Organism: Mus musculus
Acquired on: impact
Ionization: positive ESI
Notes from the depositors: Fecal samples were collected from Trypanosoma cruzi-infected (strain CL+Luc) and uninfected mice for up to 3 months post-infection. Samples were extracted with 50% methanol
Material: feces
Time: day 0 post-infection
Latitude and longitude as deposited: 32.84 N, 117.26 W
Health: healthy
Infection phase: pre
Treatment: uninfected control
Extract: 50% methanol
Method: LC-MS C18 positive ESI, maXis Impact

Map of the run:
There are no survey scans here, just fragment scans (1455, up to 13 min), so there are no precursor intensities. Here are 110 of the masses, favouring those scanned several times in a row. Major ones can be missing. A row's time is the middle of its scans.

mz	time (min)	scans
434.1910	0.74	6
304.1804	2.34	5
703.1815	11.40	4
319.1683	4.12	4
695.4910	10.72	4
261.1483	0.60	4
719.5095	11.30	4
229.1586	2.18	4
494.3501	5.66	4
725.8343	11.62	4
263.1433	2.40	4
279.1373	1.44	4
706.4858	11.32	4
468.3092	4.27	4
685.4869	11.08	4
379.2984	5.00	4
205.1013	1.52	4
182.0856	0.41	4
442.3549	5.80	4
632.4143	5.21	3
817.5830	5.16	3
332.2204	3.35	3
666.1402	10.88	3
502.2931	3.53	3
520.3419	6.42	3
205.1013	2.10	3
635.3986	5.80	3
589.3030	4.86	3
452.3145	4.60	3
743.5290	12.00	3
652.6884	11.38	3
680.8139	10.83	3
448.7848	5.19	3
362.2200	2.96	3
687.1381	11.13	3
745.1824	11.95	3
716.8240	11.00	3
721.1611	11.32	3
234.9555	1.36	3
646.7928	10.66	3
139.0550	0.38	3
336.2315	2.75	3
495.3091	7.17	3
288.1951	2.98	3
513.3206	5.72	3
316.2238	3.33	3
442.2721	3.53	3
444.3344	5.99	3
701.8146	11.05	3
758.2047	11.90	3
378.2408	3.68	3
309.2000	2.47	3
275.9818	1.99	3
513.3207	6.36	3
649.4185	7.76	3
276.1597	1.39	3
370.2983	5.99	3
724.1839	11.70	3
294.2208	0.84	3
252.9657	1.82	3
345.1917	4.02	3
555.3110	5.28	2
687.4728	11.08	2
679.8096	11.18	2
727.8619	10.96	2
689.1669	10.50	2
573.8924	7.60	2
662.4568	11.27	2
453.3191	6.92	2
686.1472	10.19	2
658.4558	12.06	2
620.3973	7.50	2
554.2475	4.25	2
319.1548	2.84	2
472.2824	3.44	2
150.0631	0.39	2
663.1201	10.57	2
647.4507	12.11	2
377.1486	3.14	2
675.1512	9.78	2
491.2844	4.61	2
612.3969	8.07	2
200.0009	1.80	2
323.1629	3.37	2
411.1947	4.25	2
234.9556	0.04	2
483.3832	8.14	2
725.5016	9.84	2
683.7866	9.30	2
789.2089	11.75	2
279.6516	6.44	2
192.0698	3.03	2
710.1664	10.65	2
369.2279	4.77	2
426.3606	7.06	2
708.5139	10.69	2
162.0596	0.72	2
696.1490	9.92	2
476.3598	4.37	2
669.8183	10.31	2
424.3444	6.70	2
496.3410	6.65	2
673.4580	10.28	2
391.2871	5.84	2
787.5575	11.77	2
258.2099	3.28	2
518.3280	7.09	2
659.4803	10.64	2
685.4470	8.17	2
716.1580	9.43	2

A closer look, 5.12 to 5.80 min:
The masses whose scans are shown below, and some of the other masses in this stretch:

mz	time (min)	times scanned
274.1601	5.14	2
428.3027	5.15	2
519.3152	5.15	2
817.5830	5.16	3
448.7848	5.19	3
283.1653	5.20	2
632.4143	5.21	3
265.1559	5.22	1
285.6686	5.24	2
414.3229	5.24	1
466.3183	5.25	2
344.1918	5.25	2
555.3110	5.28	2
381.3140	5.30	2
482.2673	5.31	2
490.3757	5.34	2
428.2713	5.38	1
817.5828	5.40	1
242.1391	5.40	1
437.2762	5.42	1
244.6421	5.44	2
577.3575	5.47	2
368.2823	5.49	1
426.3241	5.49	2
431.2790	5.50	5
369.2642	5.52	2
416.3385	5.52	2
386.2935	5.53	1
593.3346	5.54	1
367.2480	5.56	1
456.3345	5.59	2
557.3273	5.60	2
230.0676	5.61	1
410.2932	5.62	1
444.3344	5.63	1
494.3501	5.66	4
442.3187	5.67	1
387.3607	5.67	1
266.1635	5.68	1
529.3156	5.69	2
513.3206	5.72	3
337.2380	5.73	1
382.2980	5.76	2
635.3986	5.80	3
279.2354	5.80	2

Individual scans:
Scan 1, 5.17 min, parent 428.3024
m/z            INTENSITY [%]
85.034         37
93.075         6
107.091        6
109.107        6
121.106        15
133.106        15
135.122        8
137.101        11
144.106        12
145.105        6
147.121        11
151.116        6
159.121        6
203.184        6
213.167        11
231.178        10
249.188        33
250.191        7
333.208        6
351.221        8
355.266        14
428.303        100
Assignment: Ion formula probably C23H42NO6+. This scan alone may not settle the call.

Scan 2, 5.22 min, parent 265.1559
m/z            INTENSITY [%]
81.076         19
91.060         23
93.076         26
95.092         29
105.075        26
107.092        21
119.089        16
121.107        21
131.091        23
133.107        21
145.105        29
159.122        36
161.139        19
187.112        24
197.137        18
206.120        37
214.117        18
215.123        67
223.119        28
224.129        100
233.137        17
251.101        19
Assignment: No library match. No confident formula.

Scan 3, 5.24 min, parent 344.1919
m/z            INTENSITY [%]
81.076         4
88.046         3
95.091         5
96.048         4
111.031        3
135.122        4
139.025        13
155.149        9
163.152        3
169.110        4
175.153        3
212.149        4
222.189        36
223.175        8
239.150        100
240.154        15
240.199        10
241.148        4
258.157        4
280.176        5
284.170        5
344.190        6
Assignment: Ion formula probably C17H30NO4S+.
Peak assignments:
212.149 C12H22NS+
239.150 C14H23OS+
240.199 C14H26NO2+
280.176 C16H26NOS+
284.170 C15H26NO2S+
344.190 C17H30NO4S+ (precursor)

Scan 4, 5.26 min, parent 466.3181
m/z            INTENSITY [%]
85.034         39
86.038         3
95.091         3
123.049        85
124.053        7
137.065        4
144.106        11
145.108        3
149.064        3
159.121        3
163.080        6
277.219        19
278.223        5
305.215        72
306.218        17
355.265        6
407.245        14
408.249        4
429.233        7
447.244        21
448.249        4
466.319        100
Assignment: Composition C26H44NO6+; not identified further.

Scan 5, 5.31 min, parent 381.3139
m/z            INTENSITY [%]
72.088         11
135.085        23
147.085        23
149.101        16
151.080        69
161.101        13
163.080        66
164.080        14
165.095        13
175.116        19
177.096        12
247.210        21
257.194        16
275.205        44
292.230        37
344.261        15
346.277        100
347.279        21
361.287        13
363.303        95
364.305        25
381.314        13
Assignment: Ion formula probably C22H41N2O3+. This scan alone may not settle the call. Some main peaks are unassigned, so the spectrum may be mixed.

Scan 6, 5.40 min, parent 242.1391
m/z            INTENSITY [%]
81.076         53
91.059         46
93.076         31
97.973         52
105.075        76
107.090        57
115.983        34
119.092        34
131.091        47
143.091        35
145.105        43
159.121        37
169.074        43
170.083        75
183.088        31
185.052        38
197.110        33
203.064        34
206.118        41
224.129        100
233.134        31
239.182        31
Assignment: Ion formula probably C12H20NO4+. This scan alone may not settle the call. Some main peaks are unassigned, so the spectrum may be mixed.

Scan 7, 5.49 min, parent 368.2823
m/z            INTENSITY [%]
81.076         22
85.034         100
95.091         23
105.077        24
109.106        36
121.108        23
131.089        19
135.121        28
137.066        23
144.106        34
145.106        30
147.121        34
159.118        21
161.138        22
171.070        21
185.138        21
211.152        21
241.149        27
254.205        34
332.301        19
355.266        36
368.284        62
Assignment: Ion formula probably C21H38NO4+. Some main peaks are unassigned, so the spectrum may be mixed.

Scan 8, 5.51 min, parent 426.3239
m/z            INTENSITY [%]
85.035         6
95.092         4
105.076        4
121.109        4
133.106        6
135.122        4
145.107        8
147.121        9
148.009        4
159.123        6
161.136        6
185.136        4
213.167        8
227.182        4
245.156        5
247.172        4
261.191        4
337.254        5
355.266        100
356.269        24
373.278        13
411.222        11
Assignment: Likely cholic acid, CC(CCC(=O)O)C1CCC2C3C(O)CC4CC(O)CCC4(C)C3CC(O)C12C or a close isomer (C24H40O5, [M+NH4]+). This scan alone may not settle the call.
Peak assignments:
227.182 C17H23+
337.254 C24H33O+
355.266 C24H35O2+
373.278 C24H37O3+
Possible structures for C24H40O5 [M+NH4]+ (probability):
cholic acid, CC(CCC(=O)O)C1CCC2C3C(O)CC4CC(O)CCC4(C)C3CC(O)C12C (0.10)
1,3,12-Trihydroxycholan-24-oic acid, CC(CCC(=O)O)C1CCC2C3CCC4CC(O)CC(O)C4(C)C3CC(O)C12C (0.05)
CC(CCC(=O)O)C1CC(O)C2C3CCC4CC(O)CCC4(C)C3C(O)CC12C (0.03)
none of these (0.82)

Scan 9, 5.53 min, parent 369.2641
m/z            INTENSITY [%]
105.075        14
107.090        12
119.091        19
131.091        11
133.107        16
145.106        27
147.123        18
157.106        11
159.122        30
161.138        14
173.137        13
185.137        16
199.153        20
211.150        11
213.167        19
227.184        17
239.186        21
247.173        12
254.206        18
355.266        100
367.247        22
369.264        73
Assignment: Composition C21H37O5+; not identified further. This ion alone may not settle the call. Some main peaks are unassigned, so the spectrum may be mixed.

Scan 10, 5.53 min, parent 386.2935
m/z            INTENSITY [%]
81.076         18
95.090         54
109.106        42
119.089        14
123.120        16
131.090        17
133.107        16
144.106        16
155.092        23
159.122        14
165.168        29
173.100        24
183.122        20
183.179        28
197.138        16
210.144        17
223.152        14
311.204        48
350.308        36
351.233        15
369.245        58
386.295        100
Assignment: Ion formula probably C21H40NO5+. This scan alone may not settle the call. Some main peaks are unassigned, so the spectrum may be mixed.

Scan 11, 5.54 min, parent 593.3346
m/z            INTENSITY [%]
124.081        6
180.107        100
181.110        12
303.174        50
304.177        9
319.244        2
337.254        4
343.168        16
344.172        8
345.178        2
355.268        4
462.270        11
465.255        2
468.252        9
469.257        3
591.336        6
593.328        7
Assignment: Composition C33H45N4O6+; not identified further.

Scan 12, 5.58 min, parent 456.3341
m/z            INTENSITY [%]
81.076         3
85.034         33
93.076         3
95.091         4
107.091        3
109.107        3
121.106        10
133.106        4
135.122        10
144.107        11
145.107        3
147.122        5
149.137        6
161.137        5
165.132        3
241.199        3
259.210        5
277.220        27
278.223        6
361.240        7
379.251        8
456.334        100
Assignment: Ion formula probably C25H46NO6+.

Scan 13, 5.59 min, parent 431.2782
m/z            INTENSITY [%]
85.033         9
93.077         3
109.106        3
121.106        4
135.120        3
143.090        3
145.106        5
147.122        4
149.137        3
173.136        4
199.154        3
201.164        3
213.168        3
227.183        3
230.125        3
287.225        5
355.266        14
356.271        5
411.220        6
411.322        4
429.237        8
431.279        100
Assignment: Elutes with scan 8, and together they fit one molecule, C24H40O5, as [M+NH4]+ there and [M+Na]+ here. The ion is then C24H40NaO5+.

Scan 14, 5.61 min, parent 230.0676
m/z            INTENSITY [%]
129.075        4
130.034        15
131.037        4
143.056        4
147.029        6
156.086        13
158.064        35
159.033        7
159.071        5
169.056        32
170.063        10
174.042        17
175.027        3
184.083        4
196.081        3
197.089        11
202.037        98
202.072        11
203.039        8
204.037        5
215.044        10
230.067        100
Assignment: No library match. Ranked ion formulas (unconfirmed): C10H16NOS2+, score 0.73. If right, neutral C10H15NOS2, [M+H]+. If C10H16NOS2+: fragments: 202.072 C9H16NS2+, 202.037 C8H12NOS2+, 174.042 C7H12NS2+, 170.063 C8H12NOS+, 158.064 C7H12NOS+, 156.086 C8H14NS+, 147.029 C6H11S2+, 130.034 C5H8NOS+, 129.075 C7H13S+. Precursor loses CO to 202.072, C2H4 to 202.037.

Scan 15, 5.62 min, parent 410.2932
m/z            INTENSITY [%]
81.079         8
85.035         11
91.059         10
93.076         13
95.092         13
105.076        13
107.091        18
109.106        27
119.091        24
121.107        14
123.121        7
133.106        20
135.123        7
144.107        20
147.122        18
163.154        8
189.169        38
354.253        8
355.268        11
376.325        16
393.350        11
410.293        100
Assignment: Ion formula probably C23H40NO5+. Some main peaks are unassigned, so the spectrum may be mixed.

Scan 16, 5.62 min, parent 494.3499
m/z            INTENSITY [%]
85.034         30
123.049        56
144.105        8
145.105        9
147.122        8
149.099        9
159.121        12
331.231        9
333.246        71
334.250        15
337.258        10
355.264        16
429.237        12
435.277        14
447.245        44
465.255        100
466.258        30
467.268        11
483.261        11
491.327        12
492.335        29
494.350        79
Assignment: Ion formula probably C28H48NO6+. Some main peaks are unassigned, so the spectrum may be mixed.

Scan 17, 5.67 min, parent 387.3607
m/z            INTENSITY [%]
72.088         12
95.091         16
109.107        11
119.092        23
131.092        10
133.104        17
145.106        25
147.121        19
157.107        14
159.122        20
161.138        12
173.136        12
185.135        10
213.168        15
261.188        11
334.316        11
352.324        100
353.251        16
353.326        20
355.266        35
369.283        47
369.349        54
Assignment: Ion formula probably C22H47N2O3+. This scan alone may not settle the call. Some main peaks are unassigned, so the spectrum may be mixed.

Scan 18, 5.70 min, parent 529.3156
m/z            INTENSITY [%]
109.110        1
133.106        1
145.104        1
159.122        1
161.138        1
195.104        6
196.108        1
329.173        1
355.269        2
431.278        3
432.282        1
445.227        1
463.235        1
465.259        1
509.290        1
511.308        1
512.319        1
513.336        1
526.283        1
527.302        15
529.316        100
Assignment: Ion formula probably C29H46NaO7+. This scan alone may not settle the call.

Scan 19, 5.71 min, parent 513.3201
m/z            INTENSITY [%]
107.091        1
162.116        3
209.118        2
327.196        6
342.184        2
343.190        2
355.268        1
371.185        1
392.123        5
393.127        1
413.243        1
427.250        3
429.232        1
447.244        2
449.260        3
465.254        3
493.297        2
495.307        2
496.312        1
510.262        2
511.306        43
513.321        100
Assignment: Ion formula probably C29H46NaO6+. This scan alone may not settle the call.

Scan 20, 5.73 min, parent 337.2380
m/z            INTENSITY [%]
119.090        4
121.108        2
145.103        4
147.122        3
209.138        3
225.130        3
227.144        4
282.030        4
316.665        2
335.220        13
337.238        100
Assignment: Ion formula probably C20H33O4+. This scan alone may not settle the call.

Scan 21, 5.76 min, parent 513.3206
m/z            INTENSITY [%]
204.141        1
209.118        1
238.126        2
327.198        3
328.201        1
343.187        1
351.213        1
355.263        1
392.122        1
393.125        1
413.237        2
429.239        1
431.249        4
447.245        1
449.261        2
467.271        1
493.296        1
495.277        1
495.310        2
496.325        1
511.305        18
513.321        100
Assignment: Ion formula probably C29H46NaO6+. This scan alone may not settle the call.

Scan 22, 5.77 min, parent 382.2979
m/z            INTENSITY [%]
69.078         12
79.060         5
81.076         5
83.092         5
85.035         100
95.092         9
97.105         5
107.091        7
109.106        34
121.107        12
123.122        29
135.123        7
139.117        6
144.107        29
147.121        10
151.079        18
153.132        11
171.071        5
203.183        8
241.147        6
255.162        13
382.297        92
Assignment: Ion formula probably C22H40NO4+. This scan alone may not settle the call. Some main peaks are unassigned, so the spectrum may be mixed.

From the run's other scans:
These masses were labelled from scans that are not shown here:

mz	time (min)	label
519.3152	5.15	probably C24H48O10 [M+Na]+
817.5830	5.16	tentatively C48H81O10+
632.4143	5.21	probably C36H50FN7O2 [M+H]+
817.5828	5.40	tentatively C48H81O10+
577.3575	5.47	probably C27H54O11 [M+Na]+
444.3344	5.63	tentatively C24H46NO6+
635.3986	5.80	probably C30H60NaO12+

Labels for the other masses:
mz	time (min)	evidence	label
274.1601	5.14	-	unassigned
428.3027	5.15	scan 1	tentatively C23H42NO6+
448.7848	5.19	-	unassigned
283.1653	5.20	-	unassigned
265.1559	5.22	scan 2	unassigned
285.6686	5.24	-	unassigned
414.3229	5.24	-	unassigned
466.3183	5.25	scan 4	probably C26H44NO6+
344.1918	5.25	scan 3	tentatively C17H30NO4S+
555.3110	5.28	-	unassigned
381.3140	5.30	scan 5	tentatively C22H41N2O3+ (the spectrum may be mixed)
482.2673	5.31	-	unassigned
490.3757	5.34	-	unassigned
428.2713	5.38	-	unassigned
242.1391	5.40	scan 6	tentatively C12H20NO4+ (the spectrum may be mixed)
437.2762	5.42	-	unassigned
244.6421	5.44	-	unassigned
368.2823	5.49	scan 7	tentatively C21H38NO4+ (the spectrum may be mixed)
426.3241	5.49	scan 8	likely cholic acid or an isomer, C24H40O5 [M+NH4]+
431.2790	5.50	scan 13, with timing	probably [M+Na]+ of the molecule that gives 426.3241 (likely cholic acid or an isomer)
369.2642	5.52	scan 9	probably C21H37O5+ (the spectrum may be mixed)
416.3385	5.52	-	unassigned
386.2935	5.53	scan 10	tentatively C21H40NO5+ (the spectrum may be mixed)
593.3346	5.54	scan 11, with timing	probably C33H45N4O6+, though it may just be [M+K]+ of the molecule that gives 577.3575 (C27H54O11)
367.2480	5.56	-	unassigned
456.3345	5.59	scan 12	tentatively C25H46NO6+
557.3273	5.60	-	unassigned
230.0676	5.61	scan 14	unassigned
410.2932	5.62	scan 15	tentatively C23H40NO5+ (the spectrum may be mixed)
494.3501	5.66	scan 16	tentatively C28H48NO6+ (the spectrum may be mixed)
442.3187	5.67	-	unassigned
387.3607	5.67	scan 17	tentatively C22H47N2O3+ (the spectrum may be mixed)
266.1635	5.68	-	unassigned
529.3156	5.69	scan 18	tentatively C29H46NaO7+
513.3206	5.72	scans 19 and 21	tentatively C29H46NaO6+
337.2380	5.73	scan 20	tentatively C20H33O4+
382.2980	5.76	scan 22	tentatively C22H40NO4+ (the spectrum may be mixed)
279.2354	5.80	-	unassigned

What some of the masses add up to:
- At 5.49 min, 2 masses probably come from one molecule, likely cholic acid or an isomer (C24H40O5): 426.3241 [M+NH4]+ and 431.2790 [M+Na]+.